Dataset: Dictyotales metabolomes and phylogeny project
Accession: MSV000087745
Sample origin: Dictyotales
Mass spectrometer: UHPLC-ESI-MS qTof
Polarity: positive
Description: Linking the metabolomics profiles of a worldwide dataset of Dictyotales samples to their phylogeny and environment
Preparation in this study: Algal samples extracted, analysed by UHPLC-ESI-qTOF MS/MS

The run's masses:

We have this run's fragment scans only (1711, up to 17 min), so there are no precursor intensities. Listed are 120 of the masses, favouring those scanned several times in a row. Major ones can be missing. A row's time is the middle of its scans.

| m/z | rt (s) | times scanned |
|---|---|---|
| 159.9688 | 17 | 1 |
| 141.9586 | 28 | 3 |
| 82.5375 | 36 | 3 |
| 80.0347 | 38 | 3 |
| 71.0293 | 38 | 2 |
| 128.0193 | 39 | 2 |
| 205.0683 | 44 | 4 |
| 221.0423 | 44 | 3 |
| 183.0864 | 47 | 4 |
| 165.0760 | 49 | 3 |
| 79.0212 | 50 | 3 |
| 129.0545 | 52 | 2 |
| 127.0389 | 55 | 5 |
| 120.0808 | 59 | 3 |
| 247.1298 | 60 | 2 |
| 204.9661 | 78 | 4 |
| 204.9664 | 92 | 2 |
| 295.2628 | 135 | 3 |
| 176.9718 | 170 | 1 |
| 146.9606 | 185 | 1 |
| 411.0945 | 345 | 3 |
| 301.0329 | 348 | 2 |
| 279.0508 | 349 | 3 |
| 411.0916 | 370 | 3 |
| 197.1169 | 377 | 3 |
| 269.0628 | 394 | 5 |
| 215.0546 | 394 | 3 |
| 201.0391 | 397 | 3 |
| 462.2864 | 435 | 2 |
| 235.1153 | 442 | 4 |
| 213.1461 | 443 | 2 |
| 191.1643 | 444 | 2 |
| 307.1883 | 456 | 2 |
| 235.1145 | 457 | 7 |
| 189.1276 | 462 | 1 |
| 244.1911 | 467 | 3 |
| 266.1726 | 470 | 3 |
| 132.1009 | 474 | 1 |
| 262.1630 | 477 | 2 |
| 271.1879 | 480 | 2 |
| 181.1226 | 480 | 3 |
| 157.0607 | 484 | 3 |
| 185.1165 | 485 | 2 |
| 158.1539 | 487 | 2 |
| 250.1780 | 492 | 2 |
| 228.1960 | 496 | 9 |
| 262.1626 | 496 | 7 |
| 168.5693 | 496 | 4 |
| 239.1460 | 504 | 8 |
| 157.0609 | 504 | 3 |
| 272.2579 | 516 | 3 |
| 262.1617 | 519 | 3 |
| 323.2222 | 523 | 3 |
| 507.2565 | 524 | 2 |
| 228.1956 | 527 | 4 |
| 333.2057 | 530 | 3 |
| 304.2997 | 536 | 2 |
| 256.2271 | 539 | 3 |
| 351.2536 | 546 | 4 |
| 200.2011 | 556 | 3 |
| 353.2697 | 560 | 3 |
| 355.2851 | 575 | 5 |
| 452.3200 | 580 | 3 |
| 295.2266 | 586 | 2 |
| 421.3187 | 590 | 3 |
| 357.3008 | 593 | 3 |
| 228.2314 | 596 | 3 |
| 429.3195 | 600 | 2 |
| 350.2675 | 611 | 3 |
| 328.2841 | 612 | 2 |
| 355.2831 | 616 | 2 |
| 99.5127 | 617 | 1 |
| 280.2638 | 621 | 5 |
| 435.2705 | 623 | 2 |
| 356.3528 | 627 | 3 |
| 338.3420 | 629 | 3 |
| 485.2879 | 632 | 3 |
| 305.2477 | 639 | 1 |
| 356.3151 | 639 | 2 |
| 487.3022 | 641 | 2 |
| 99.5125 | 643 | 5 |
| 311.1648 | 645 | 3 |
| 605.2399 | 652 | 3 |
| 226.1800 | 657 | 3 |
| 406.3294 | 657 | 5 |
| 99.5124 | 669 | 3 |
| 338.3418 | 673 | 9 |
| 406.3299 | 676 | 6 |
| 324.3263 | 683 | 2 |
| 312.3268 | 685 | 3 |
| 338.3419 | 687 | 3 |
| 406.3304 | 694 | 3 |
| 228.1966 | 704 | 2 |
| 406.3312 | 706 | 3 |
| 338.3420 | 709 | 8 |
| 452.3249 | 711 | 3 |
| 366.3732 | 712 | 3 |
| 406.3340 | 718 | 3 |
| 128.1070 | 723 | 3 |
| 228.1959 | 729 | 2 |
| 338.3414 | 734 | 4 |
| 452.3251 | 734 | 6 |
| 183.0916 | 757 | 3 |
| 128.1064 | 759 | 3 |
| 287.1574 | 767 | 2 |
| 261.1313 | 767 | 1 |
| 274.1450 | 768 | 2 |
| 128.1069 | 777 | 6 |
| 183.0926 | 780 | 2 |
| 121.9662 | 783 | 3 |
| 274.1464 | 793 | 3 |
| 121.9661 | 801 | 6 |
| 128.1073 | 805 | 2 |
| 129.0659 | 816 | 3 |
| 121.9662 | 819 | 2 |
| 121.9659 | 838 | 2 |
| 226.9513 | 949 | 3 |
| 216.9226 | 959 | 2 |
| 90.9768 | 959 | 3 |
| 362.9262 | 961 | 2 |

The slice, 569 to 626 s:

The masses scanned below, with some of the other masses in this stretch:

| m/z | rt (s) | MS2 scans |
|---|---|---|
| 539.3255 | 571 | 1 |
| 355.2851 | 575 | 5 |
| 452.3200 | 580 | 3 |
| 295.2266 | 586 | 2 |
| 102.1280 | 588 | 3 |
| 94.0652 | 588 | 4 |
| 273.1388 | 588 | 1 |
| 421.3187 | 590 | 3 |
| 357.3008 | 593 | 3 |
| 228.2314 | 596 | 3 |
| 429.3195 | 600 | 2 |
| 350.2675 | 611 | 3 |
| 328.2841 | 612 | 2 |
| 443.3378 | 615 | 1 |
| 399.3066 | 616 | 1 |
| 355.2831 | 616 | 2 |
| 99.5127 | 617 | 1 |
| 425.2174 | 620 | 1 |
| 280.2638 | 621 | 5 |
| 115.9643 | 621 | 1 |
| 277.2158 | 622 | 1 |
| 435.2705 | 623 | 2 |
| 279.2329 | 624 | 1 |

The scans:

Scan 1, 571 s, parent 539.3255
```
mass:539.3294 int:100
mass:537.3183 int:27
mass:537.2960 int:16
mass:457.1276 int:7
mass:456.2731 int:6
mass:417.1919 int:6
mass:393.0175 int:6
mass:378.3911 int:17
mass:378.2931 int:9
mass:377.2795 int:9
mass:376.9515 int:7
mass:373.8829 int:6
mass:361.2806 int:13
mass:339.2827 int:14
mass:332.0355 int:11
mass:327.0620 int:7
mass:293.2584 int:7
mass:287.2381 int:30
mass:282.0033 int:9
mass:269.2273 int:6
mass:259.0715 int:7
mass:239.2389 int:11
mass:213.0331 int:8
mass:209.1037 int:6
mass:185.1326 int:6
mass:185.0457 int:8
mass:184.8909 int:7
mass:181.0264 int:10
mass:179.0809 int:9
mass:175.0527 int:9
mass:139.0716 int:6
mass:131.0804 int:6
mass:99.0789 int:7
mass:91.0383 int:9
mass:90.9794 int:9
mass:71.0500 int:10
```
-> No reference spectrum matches. No formula scored well. By mass alone: 91.0383 C3H7O3+, 71.0500 C4H7O+.

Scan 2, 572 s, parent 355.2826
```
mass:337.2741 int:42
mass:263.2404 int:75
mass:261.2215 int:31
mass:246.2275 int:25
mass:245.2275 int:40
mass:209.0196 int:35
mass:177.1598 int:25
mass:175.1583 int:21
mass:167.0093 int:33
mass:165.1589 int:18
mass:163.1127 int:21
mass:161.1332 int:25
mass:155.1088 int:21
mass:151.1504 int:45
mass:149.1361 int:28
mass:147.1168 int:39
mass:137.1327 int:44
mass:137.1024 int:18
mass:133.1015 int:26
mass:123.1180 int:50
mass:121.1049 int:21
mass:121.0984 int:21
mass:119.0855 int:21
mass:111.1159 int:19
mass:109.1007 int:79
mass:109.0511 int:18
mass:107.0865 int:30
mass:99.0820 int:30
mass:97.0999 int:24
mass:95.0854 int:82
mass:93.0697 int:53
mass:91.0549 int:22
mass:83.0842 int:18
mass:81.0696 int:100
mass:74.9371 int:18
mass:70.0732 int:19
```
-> C21H38O4, [M+H]+: MG 18:2 or an isomer (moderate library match). The chain is known only by its carbons and double bonds.
Peaks:
- 337.2741 C21H37O3+ (loss of H2O)
- 245.2275 C18H29+
- 161.1332 C12H17+
- 147.1168 C11H15+
- 137.1327 C10H17+
- 133.1015 C10H13+
- 119.0855 C9H11+
- 111.1159 C8H15+
- 109.1007 C8H13+
- 107.0865 C8H11+
- 95.0854 C7H11+
- 93.0697 C7H9+
- 91.0549 C7H7+
- 81.0696 C6H9+

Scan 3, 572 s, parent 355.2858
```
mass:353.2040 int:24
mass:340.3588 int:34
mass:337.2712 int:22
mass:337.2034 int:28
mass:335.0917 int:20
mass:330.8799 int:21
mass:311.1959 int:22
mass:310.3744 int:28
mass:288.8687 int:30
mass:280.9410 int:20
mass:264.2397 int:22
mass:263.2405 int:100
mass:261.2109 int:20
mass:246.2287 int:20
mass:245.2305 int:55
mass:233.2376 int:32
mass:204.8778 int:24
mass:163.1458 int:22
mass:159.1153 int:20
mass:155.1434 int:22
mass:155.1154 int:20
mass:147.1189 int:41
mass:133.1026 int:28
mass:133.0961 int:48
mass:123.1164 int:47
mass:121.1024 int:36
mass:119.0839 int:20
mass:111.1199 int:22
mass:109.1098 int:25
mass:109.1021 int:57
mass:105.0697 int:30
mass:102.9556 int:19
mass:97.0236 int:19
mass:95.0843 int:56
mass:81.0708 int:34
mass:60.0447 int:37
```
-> The ion is C21H39O4+. A better scan would help confirm this. Some main peaks are unassigned, so the spectrum may be mixed.

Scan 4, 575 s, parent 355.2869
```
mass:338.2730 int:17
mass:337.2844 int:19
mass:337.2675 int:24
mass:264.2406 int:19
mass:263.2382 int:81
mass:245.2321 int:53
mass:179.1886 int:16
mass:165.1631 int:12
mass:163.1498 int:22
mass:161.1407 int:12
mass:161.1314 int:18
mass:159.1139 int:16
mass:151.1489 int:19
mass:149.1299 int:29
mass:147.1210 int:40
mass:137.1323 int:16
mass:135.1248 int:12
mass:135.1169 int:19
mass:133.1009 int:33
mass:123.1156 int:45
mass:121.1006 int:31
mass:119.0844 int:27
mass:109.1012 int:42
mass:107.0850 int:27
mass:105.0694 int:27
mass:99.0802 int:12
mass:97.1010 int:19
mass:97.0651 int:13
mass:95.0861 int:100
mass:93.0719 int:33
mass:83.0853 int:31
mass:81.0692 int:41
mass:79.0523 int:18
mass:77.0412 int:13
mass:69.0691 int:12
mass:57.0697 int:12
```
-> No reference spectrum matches. No formula scored well. By mass alone: 165.1631 C12H21+, 151.1489 C11H19+, 137.1323 C10H17+, 135.1169 C10H15+, 133.1009 C10H13+, 121.1006 C9H13+, 109.1012 C8H13+, 107.0850 C8H11+, 105.0694 C8H9+, 97.1010 C7H13+, 97.0651 C6H9O+, 95.0861 C7H11+, 83.0853 C6H11+, 81.0692 C6H9+, 69.0691 C5H9+, 57.0697 C4H9+.

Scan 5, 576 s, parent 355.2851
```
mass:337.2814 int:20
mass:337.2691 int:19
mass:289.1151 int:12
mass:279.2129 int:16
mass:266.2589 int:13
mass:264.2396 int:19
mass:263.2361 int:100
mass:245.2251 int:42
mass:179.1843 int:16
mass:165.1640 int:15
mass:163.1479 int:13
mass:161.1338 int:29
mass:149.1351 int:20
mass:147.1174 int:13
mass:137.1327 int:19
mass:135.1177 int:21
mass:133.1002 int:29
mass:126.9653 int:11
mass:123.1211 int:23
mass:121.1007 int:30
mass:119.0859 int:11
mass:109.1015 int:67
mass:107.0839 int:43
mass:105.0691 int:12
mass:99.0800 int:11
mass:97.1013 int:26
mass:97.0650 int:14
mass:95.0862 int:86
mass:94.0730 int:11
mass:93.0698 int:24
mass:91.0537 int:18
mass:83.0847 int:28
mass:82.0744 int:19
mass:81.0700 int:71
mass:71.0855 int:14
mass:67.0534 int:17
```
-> Ion C21H39O4+, likely [M+H]+ of C21H38O4; structure open. Confidence 0.94.
Peaks:
- 263.2361 C18H31O+ (loss of C3H8O3)
- 245.2251 C18H29+
- 165.1640 C12H21+
- 163.1479 C12H19+
- 147.1174 C11H15+
- 137.1327 C10H17+
- 135.1177 C10H15+
- 133.1002 C10H13+
- 121.1007 C9H13+
- 119.0859 C9H11+
- 109.1015 C8H13+
- 105.0691 C8H9+
- 99.0800 C6H11O+
- 97.1013 C7H13+
- 97.0650 C6H9O+
- 95.0862 C7H11+
- 93.0698 C7H9+
- 91.0537 C7H7+
- 83.0847 C6H11+
- 81.0700 C6H9+
- 71.0855 C5H11+
- 67.0534 C5H7+

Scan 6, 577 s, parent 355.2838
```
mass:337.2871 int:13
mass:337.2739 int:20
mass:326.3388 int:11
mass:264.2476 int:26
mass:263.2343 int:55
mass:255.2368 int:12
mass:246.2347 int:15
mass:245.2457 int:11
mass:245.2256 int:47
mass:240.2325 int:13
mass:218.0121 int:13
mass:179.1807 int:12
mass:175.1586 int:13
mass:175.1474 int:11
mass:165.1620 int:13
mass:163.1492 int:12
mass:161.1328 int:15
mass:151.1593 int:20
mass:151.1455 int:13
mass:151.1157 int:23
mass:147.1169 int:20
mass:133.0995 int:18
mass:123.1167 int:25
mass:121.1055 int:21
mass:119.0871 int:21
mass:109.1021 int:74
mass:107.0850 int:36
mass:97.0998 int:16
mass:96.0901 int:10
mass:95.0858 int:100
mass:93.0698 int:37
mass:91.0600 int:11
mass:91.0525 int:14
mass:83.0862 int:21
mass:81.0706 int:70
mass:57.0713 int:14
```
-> Ion C21H39O4+, likely [M+H]+ of C21H38O4; structure open. Confidence 0.91.
Peaks:
- 337.2739 C21H37O3+ (loss of H2O)
- 246.2347 C18H30+•
- 245.2256 C18H29+
- 175.1474 C13H19+
- 161.1328 C12H17+
- 147.1169 C11H15+
- 123.1167 C9H15+
- 109.1021 C8H13+
- 107.0850 C8H11+
- 95.0858 C7H11+
- 93.0698 C7H9+
- 83.0862 C6H11+
- 81.0706 C6H9+

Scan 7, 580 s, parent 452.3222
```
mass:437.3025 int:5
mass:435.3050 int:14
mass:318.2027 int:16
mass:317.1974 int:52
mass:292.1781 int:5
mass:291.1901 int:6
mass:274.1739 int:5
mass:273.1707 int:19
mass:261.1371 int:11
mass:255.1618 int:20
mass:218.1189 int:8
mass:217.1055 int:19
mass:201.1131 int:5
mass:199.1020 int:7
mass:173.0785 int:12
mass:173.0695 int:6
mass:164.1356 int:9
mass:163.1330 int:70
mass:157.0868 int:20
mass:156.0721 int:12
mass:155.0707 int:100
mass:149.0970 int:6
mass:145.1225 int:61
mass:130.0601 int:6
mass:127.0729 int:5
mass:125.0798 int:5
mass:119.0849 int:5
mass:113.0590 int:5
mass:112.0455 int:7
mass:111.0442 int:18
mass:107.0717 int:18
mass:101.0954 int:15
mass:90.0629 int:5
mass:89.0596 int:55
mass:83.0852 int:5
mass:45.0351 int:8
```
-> Tentatively Bis[2-(2-butoxyethoxy)ethyl] hexandioate, CCCCOCCOCCOC(=O)CCCCC(=O)OCCOCCOCCCC (C22H42O8, [M+NH4]+). Confidence 0.55.
Possible structures for C22H42O8 [M+NH4]+ (probability):
- 0.55 Bis[2-(2-butoxyethoxy)ethyl] hexandioate, CCCCOCCOCCOC(=O)CCCCC(=O)OCCOCCOCCCC
- 0.03 bis[2-(2-butoxyethoxy)ethyl] 2-propylpropanedioate, CCCCOCCOCCOC(=O)C(CCC)C(=O)OCCOCCOCCCC
- 0.42 none of these
Peaks:
- 201.1131 C10H17O4+
- 163.1330 C8H19O3+
- 157.0868 C8H13O3+
- 155.0707 C8H11O3+
- 149.0970 C10H13O+
- 145.1225 C8H17O2+
- 119.0849 C9H11+
- 113.0590 C6H9O2+
- 111.0442 C6H7O2+
- 101.0954 C6H13O+
- 89.0596 C4H9O2+
- 83.0852 C6H11+

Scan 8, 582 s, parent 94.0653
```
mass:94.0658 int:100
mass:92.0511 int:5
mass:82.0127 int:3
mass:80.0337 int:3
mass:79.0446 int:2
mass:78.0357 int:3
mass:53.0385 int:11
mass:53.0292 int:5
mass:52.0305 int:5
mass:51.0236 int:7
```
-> The ion is C6H8N+. A better scan would help confirm this. Confidence 0.94.
Peaks:
- 94.0658 C6H8N+ precursor
- 53.0385 C4H5+ (loss of C2H3N)
- 51.0236 C4H3+ (loss of C2H5N)

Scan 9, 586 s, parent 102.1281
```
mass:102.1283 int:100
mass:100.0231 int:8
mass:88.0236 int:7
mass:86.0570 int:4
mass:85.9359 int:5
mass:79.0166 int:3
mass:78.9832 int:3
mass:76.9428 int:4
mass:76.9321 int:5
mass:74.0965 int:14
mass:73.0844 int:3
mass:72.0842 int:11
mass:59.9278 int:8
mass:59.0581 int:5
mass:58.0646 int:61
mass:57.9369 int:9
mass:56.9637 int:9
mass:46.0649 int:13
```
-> Tentatively Triethylamine, CCN(CC)CC (C6H15N, [M+H]+). Confidence 0.63.
Possible structures for C6H15N [M+H]+ (probability):
- 0.63 Triethylamine, CCN(CC)CC
- 0.37 none of these
Peaks:
- 102.1283 C6H16N+ precursor
- 74.0965 C4H12N+ (loss of C2H4)
- 58.0646 C3H8N+ (loss of C3H8)
- 46.0649 C2H8N+ (loss of C4H8)

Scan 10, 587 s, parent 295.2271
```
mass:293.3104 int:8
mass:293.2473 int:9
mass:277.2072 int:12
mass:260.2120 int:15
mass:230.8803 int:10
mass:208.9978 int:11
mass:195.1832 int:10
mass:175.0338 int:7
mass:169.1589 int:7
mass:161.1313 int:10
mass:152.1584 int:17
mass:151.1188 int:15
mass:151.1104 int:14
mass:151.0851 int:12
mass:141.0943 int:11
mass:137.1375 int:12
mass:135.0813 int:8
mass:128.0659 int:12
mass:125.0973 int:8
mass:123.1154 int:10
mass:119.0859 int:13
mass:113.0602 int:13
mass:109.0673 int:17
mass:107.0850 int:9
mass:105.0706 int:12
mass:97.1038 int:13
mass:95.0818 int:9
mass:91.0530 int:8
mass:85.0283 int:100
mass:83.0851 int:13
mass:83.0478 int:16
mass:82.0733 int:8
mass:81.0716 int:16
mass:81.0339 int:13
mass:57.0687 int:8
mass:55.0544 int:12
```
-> Best ion formula, uncertain: C18H31O3+. Confidence 0.89.
Peaks:
- 260.2120 C18H28O+•
- 169.1589 C11H21O+
- 135.0813 C9H11O+
- 119.0859 C9H11+
- 113.0602 C6H9O2+
- 107.0850 C8H11+
- 105.0706 C8H9+
- 85.0283 C4H5O2+
- 83.0851 C6H11+
- 81.0339 C5H5O+
- 55.0544 C4H7+

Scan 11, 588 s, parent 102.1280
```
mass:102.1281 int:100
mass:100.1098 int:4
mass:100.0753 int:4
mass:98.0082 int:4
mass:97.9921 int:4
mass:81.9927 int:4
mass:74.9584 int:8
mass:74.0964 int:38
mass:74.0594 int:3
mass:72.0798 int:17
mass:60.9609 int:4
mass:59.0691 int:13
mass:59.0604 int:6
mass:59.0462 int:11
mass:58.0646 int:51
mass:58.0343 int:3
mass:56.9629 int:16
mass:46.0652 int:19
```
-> Tentatively Triethylamine, CCN(CC)CC (C6H15N, [M+H]+). A better scan would help confirm this. Confidence 0.61.
Possible structures for C6H15N [M+H]+ (probability):
- 0.61 Triethylamine, CCN(CC)CC
- 0.39 none of these
Peaks:
- 102.1281 C6H16N+ precursor
- 74.0964 C4H12N+ (loss of C2H4)
- 72.0798 C4H10N+ (loss of C2H6)
- 58.0646 C3H8N+ (loss of C3H8)
- 46.0652 C2H8N+ (loss of C4H8)

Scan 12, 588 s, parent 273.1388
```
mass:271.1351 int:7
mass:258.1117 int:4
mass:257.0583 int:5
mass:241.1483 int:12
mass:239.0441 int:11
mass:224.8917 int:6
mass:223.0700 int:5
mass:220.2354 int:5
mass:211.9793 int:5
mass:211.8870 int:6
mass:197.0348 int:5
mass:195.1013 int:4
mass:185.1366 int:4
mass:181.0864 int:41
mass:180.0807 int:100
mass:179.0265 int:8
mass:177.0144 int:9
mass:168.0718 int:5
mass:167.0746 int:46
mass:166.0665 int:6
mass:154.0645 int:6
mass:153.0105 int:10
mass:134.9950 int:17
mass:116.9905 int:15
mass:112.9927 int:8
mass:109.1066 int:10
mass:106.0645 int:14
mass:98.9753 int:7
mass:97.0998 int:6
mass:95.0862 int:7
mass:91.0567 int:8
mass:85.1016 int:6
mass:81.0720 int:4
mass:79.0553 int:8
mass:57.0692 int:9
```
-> Best ion formula, uncertain: C19H17N2+. A better scan would help confirm this. Some main peaks are unassigned, so the spectrum may be mixed.

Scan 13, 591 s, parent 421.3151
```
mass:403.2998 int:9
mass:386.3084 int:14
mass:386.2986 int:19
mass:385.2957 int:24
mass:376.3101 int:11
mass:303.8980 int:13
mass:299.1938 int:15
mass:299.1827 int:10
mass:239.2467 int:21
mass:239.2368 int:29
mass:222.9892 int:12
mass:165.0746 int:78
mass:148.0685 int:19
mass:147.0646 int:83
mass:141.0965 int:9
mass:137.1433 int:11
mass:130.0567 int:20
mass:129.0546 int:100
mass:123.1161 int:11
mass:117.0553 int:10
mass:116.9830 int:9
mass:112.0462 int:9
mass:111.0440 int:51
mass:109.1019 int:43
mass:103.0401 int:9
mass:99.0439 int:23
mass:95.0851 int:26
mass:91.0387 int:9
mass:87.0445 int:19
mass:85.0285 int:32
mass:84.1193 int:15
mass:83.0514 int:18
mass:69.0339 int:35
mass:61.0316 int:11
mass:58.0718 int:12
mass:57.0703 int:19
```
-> Ion C22H45O7+, likely [M+H]+ of C22H44O7; structure open. Confidence 0.94. Likely class: Fatty Acyls.
Possible structures for C22H44O7 [M+H]+ (probability):
- 0.20 2,3,4,5,6-pentahydroxyhexyl hexadecanoate, CCCCCCCCCCCCCCCC(=O)OCC(O)C(O)C(O)C(O)CO
- 0.10 CCCCCCCCCCCCCCCC(=O)OC(C(O)CO)C(O)C(O)CO
- 0.05 CCCCCCCCCCCCCCCC(=O)OC(CO)C(O)C(O)C(O)CO
- 0.65 none of these
Peaks:
- 385.2957 C22H41O5+ (loss of 2 H2O)
- 239.2368 C16H31O+
- 147.0646 C6H11O4+
- 129.0546 C6H9O3+
- 123.1161 C9H15+
- 117.0553 C5H9O3+
- 111.0440 C6H7O2+
- 109.1019 C8H13+
- 99.0439 C5H7O2+
- 95.0851 C7H11+
- 91.0387 C3H7O3+
- 87.0445 C4H7O2+
- 85.0285 C4H5O2+
- 69.0339 C4H5O+
- 57.0703 C4H9+

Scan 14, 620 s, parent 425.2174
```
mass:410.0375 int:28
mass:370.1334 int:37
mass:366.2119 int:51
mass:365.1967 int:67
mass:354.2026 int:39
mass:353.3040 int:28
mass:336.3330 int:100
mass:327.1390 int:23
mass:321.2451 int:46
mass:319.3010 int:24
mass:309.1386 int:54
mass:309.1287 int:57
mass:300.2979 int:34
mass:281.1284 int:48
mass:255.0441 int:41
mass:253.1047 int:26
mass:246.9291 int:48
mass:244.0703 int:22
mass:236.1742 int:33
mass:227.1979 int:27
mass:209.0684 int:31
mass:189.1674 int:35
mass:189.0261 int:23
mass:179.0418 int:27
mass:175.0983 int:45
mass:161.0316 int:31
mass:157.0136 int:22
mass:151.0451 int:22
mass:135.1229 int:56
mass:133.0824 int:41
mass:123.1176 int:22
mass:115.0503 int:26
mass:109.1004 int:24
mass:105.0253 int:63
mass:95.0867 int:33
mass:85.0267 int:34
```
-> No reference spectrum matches. No formula scored well. Precursor loses C2H4O2 to 365.1967. By mass alone: 123.1176 C9H15+, 115.0503 C4H7N2O2+, 109.1004 C8H13+.

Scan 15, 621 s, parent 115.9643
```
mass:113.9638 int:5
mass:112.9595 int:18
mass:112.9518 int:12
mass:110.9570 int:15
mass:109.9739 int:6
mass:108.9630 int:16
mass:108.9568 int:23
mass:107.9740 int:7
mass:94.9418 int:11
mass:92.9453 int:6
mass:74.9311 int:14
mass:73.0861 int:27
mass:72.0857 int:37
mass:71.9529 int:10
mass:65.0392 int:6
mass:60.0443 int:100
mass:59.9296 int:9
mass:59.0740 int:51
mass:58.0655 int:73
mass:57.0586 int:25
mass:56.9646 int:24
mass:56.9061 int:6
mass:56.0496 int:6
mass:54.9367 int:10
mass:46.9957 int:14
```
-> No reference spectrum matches. No formula scored well.

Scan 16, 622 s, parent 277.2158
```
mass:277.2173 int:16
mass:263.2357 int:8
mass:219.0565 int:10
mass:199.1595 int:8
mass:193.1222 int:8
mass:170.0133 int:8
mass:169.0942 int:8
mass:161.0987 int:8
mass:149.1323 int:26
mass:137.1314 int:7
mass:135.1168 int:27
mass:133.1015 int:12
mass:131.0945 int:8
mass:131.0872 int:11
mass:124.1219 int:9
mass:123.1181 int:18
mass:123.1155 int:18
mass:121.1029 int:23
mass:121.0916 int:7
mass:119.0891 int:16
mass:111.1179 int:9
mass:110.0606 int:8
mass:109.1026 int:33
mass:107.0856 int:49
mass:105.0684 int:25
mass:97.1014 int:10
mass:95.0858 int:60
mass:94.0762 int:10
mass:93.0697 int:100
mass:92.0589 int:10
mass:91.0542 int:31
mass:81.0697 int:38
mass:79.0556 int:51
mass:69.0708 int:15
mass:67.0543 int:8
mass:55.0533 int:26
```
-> The ion is C18H29O2+. Confidence 1.00.
Peaks:
- 277.2173 C18H29O2+ precursor
- 193.1222 C12H17O2+ (loss of C6H12)
- 149.1323 C11H17+
- 135.1168 C10H15+
- 133.1015 C10H13+
- 107.0856 C8H11+
- 97.1014 C7H13+
- 95.0858 C7H11+
- 93.0697 C7H9+
- 91.0542 C7H7+
- 81.0697 C6H9+
- 69.0708 C5H9+
- 67.0543 C5H7+
- 55.0533 C4H7+

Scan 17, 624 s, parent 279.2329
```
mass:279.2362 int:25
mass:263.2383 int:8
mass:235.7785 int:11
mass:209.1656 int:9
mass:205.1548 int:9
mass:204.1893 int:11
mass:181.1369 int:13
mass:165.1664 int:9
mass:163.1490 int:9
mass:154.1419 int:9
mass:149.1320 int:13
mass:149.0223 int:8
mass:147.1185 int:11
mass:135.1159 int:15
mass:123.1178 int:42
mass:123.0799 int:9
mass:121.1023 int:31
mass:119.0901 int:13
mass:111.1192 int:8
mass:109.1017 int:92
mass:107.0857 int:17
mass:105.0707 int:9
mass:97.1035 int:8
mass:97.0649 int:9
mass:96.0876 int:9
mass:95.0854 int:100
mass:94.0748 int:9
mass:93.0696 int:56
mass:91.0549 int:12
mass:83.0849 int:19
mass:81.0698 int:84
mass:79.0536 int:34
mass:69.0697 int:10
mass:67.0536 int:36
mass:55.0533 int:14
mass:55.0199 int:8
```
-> The ion is C18H31O2+. Confidence 1.00. Likely class: Fatty Acyls.
Peaks:
- 163.1490 C12H19+
- 149.1320 C11H17+
- 135.1159 C10H15+
- 123.1178 C9H15+
- 123.0799 C8H11O+
- 109.1017 C8H13+
- 107.0857 C8H11+
- 105.0707 C8H9+
- 97.0649 C6H9O+
- 95.0854 C7H11+
- 93.0696 C7H9+
- 91.0549 C7H7+
- 83.0849 C6H11+
- 81.0698 C6H9+
- 79.0536 C6H7+
- 69.0697 C5H9+
- 67.0536 C5H7+
- 55.0533 C4H7+

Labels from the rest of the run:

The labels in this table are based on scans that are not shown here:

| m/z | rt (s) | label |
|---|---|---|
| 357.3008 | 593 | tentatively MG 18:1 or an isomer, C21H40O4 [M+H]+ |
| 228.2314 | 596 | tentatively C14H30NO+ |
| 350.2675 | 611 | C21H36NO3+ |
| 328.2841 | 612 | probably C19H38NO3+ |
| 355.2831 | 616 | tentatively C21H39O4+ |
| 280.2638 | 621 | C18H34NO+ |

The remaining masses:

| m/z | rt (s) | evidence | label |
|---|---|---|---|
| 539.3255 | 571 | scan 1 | no label |
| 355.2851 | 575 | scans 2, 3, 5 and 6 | tentatively MG 18:2 or an isomer, C21H38O4 [M+H]+ |
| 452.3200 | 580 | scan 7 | tentatively Bis[2-(2-butoxyethoxy)ethyl] hexandioate, C22H42O8 [M+NH4]+, usually a lab contaminant |
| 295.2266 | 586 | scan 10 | tentatively C18H31O3+ |
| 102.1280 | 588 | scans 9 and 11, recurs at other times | tentatively Triethylamine, C6H15N [M+H]+, usually a lab contaminant (perhaps background, or a peak's tail) |
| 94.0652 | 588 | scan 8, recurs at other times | probably C6H8N+ (perhaps background, or a peak's tail) |
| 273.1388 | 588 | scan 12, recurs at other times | tentatively C19H17N2+ (the spectrum may be mixed) (perhaps background, or a peak's tail) |
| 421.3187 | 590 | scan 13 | probably C22H44O7 [M+H]+ |
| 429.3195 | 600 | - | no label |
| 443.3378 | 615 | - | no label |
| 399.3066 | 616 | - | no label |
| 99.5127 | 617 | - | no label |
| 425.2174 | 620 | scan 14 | no label |
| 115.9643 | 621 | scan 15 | no label |
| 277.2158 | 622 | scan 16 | C18H29O2+ |
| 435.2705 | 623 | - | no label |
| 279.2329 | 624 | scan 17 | C18H31O2+ |